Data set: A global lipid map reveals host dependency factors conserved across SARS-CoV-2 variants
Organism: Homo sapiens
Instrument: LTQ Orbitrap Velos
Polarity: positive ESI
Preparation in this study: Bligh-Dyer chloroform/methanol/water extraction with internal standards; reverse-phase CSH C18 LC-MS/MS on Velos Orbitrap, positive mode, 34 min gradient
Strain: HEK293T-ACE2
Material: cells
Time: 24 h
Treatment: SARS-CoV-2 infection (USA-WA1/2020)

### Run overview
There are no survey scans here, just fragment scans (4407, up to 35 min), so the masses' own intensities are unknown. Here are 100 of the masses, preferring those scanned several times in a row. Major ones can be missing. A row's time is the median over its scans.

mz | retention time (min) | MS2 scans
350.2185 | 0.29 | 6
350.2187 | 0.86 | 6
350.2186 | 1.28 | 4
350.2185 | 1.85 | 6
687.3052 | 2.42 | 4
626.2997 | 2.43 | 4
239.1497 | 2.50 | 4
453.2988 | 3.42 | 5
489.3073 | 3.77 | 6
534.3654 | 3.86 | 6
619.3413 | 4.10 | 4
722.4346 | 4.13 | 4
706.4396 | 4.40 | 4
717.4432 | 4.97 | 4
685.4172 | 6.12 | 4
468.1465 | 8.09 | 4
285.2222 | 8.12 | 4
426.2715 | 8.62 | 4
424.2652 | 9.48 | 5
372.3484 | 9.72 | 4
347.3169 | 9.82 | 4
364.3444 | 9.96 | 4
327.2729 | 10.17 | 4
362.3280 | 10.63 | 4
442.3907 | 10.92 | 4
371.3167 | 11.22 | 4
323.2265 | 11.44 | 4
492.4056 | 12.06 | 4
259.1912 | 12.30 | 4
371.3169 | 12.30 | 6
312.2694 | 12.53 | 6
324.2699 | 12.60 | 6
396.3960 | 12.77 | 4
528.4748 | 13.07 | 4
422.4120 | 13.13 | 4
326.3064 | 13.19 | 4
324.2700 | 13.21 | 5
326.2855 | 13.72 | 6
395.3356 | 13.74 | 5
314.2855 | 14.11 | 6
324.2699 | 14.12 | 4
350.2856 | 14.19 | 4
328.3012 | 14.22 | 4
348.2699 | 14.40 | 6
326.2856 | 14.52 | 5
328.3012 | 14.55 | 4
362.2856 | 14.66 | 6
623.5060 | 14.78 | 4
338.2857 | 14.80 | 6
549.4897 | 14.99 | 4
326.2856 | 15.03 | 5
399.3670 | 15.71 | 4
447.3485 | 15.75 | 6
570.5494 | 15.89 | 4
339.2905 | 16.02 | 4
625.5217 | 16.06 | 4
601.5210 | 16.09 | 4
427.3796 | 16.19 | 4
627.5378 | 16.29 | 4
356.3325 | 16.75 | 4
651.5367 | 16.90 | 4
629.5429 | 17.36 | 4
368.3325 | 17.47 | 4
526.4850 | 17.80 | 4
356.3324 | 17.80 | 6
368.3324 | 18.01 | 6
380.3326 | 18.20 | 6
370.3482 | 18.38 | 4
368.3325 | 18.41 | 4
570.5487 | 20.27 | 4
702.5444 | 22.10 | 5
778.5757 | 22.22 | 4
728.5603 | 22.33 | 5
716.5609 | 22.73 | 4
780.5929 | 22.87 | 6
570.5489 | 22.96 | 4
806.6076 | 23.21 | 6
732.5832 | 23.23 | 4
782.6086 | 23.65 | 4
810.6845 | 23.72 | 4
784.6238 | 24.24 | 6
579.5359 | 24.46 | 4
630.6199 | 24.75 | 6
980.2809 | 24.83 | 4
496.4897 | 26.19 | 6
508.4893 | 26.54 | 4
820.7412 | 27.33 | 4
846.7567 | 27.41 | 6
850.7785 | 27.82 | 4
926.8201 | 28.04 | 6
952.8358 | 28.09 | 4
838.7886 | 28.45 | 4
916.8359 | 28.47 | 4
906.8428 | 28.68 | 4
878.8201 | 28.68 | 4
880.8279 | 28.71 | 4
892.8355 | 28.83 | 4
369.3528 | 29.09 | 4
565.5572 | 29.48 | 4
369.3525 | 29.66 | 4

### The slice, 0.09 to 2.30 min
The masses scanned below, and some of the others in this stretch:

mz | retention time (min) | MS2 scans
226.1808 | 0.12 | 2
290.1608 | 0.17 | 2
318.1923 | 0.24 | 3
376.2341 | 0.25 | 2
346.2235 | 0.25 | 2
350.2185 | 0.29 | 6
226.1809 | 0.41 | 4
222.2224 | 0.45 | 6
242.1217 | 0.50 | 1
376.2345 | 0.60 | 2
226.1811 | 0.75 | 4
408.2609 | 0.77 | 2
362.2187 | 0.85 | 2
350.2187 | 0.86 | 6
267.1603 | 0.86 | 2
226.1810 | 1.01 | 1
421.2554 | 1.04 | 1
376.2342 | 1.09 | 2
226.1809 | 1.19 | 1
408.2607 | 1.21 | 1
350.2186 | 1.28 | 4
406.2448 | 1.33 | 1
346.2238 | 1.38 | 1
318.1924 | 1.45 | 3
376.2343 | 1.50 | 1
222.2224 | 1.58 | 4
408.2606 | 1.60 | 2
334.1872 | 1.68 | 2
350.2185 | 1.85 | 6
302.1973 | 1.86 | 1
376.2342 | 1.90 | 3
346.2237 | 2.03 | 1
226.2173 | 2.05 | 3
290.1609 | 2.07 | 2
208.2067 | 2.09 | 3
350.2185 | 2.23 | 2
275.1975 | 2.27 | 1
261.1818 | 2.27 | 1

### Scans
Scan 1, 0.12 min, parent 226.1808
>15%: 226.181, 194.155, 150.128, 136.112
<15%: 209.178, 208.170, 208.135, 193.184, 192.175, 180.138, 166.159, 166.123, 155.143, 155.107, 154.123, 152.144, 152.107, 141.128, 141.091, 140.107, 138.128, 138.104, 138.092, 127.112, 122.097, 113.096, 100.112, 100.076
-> Ion formula C13H24NO2+; adduct and structure open. (p = 0.99)

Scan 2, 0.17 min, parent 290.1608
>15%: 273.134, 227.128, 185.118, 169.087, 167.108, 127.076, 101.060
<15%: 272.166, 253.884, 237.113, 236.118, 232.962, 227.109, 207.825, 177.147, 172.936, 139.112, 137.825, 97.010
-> Ion formula C13H24NO6+; adduct and structure open. (p = 0.99)

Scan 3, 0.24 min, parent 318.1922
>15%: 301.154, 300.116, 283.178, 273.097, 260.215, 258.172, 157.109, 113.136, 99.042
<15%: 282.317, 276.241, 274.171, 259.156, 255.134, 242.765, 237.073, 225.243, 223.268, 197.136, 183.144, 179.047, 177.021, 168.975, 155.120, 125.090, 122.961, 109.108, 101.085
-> Neutral losses: C2H4O2 to 258.172. Fragments with one fitting formula: 157.109 C6H13N4O+. No confident formula. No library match.

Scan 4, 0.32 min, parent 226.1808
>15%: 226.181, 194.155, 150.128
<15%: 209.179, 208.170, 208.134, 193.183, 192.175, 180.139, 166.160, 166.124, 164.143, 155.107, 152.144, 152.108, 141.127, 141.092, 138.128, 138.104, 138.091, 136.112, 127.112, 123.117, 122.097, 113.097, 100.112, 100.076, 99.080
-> Likely formula C13H23NO2 ([M+H]+, ion C13H24NO2+). (p = 0.86)

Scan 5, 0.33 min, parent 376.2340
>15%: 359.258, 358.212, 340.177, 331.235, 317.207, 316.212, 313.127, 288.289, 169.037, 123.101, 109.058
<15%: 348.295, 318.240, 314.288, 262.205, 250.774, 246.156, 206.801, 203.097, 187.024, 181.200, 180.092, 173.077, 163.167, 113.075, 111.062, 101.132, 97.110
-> Neutral losses: C2H4O2 to 316.212. Fragments with one fitting formula: 101.132 C7H17+. No confident formula. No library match.

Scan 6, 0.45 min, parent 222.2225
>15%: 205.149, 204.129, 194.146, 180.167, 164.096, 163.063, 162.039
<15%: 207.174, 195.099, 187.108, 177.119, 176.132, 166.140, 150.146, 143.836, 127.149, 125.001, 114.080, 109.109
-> Tentative composition C15H28N+. A better scan would help confirm this. Much of the strong signal is not assigned to this ion.

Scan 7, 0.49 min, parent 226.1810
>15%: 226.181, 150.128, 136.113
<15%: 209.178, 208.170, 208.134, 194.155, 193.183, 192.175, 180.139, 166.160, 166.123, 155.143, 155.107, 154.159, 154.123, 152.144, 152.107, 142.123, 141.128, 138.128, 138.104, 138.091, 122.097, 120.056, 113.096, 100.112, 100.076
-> Ion formula C13H24NO2+; adduct and structure open. (p = 0.99)

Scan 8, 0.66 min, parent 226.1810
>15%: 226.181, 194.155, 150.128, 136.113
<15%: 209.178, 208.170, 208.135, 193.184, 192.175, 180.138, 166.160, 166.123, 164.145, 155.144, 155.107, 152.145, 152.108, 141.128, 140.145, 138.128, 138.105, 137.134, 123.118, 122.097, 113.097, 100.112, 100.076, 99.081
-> Ion formula C13H24NO2+; adduct and structure open. (p = 0.99)

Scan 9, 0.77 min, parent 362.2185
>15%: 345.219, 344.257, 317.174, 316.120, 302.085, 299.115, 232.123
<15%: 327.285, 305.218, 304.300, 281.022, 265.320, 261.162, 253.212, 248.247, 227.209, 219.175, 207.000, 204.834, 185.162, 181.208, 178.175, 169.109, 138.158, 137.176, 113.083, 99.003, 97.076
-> Fragments with one fitting formula: 169.109 C7H13N4O+, 97.076 C5H9N2+. No confident formula. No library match.

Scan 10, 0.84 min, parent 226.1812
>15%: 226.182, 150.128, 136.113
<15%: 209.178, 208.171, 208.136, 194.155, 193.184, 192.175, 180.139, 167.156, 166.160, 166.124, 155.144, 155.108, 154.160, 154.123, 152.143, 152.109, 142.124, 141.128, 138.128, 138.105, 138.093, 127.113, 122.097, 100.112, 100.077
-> Ion formula C13H24NO2+; adduct and structure open. (p = 0.99)

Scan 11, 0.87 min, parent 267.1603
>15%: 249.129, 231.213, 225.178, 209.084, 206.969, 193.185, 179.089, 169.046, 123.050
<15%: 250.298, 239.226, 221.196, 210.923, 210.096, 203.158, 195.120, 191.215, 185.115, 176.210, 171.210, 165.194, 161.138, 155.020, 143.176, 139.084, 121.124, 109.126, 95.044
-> Ion formula C15H23O4+; adduct and structure open. A better scan would help confirm this. Much of the strong signal is not assigned to this ion.

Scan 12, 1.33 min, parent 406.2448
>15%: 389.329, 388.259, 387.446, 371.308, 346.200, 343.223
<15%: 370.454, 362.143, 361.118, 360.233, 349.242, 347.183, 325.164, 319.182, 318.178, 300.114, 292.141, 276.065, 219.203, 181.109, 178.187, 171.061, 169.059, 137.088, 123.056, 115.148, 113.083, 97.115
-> Fragments with one fitting formula: 123.056 C6H7N2O+, 115.148 C8H19+. No confident formula. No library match.

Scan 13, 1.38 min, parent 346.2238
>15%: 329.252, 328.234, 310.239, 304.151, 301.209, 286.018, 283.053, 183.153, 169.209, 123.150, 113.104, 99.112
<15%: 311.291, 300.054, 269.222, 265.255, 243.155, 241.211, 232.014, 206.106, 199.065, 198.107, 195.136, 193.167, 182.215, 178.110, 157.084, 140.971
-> No confident formula. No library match.

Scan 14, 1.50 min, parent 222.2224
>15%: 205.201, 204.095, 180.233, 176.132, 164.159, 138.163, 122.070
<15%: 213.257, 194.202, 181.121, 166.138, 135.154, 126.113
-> Tentative composition C15H28N+. Much of the strong signal is not assigned to this ion.

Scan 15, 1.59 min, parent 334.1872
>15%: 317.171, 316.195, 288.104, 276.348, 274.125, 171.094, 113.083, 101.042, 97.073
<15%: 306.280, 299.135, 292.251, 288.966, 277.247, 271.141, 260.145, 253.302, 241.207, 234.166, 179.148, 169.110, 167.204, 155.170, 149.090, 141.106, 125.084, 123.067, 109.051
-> Fragments with one fitting formula: 123.067 C5H7N4+, 109.051 C4H5N4+. No confident formula. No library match.

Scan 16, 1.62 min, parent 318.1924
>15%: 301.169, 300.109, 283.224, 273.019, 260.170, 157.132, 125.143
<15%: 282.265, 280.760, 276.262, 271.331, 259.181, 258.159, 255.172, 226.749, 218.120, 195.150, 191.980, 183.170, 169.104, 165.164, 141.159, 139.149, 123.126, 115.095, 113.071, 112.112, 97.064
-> Fragments with one fitting formula: 165.164 C12H21+, 113.071 C5H9N2O+. No confident formula. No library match.

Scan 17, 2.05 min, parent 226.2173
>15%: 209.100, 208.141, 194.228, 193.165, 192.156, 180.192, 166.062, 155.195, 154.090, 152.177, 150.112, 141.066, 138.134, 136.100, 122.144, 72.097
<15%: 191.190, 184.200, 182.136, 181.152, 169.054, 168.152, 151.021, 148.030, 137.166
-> Tentative composition C14H28NO+. Another ion of the same compound would help confirm this. Much of the strong signal is not assigned to this ion.

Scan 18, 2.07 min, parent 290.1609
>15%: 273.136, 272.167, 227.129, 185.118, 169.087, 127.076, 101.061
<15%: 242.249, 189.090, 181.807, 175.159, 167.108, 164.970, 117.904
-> Neutral losses: NH3 to 273.136. Likely formula C13H20O6 ([M+NH4]+, ion C13H24NO6+). (p = 0.84).
Chance of each structure for C13H20O6 [M+NH4]+:
6,8-dioxotridecanedioic acid, O=C(O)CCCCC(=O)CC(=O)CCCCC(=O)O: 5%
CCC1CC(=O)OC(C)CC(=O)OC(C)CC(=O)O1: 3%
CC(C)(CC(=O)CC(=O)CC(C)(C)C(=O)O)C(=O)O (in silico): 3%
not listed: 89%

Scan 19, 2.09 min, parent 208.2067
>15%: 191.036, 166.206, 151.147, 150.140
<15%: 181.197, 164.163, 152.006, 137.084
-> Tentative composition C14H26N+. Much of the strong signal is not assigned to this ion.

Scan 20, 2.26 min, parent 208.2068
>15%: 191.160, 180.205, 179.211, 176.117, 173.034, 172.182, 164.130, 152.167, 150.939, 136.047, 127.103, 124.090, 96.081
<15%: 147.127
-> Tentative composition C14H26N+. A better scan would help confirm this. Much of the strong signal is not assigned to this ion.

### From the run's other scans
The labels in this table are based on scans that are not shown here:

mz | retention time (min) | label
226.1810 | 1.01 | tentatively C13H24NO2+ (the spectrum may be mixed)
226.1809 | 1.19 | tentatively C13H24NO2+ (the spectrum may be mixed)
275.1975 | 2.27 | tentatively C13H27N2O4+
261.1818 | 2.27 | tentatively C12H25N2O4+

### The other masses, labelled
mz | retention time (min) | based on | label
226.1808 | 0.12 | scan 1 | C13H24NO2+
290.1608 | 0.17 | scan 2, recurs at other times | C13H24NO6+ (perhaps background, or a peak's tail)
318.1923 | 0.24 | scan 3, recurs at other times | unassigned (perhaps background, or a peak's tail)
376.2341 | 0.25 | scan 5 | unassigned
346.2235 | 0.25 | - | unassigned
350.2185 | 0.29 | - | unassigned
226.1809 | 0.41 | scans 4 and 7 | probably C13H23NO2 [M+H]+
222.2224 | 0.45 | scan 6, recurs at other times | tentatively C15H28N+ (the spectrum may be mixed) (perhaps background, or a peak's tail)
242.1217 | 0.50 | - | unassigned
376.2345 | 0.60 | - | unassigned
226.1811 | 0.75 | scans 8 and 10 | C13H24NO2+
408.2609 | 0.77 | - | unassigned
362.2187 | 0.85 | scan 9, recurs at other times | unassigned (perhaps background, or a peak's tail)
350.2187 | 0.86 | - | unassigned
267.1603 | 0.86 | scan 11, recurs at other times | probably C15H23O4+ (the spectrum may be mixed) (perhaps background, or a peak's tail)
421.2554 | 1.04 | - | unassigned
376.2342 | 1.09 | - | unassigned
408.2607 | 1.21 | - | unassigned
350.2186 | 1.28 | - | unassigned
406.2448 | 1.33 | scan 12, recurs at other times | unassigned (perhaps background, or a peak's tail)
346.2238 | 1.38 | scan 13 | unassigned
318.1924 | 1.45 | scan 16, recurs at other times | unassigned (perhaps background, or a peak's tail)
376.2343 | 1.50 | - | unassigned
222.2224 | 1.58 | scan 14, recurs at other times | tentatively C15H28N+ (the spectrum may be mixed) (perhaps background, or a peak's tail)
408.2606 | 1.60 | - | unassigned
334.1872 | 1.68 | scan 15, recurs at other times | unassigned (perhaps background, or a peak's tail)
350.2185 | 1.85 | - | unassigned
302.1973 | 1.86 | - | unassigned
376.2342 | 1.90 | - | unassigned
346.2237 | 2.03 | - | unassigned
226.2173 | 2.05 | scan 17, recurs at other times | tentatively C14H28NO+ (the spectrum may be mixed) (perhaps background, or a peak's tail)
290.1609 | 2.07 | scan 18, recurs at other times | probably C13H20O6 [M+NH4]+ (perhaps background, or a peak's tail)
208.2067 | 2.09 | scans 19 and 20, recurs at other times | tentatively C14H26N+ (the spectrum may be mixed) (perhaps background, or a peak's tail)
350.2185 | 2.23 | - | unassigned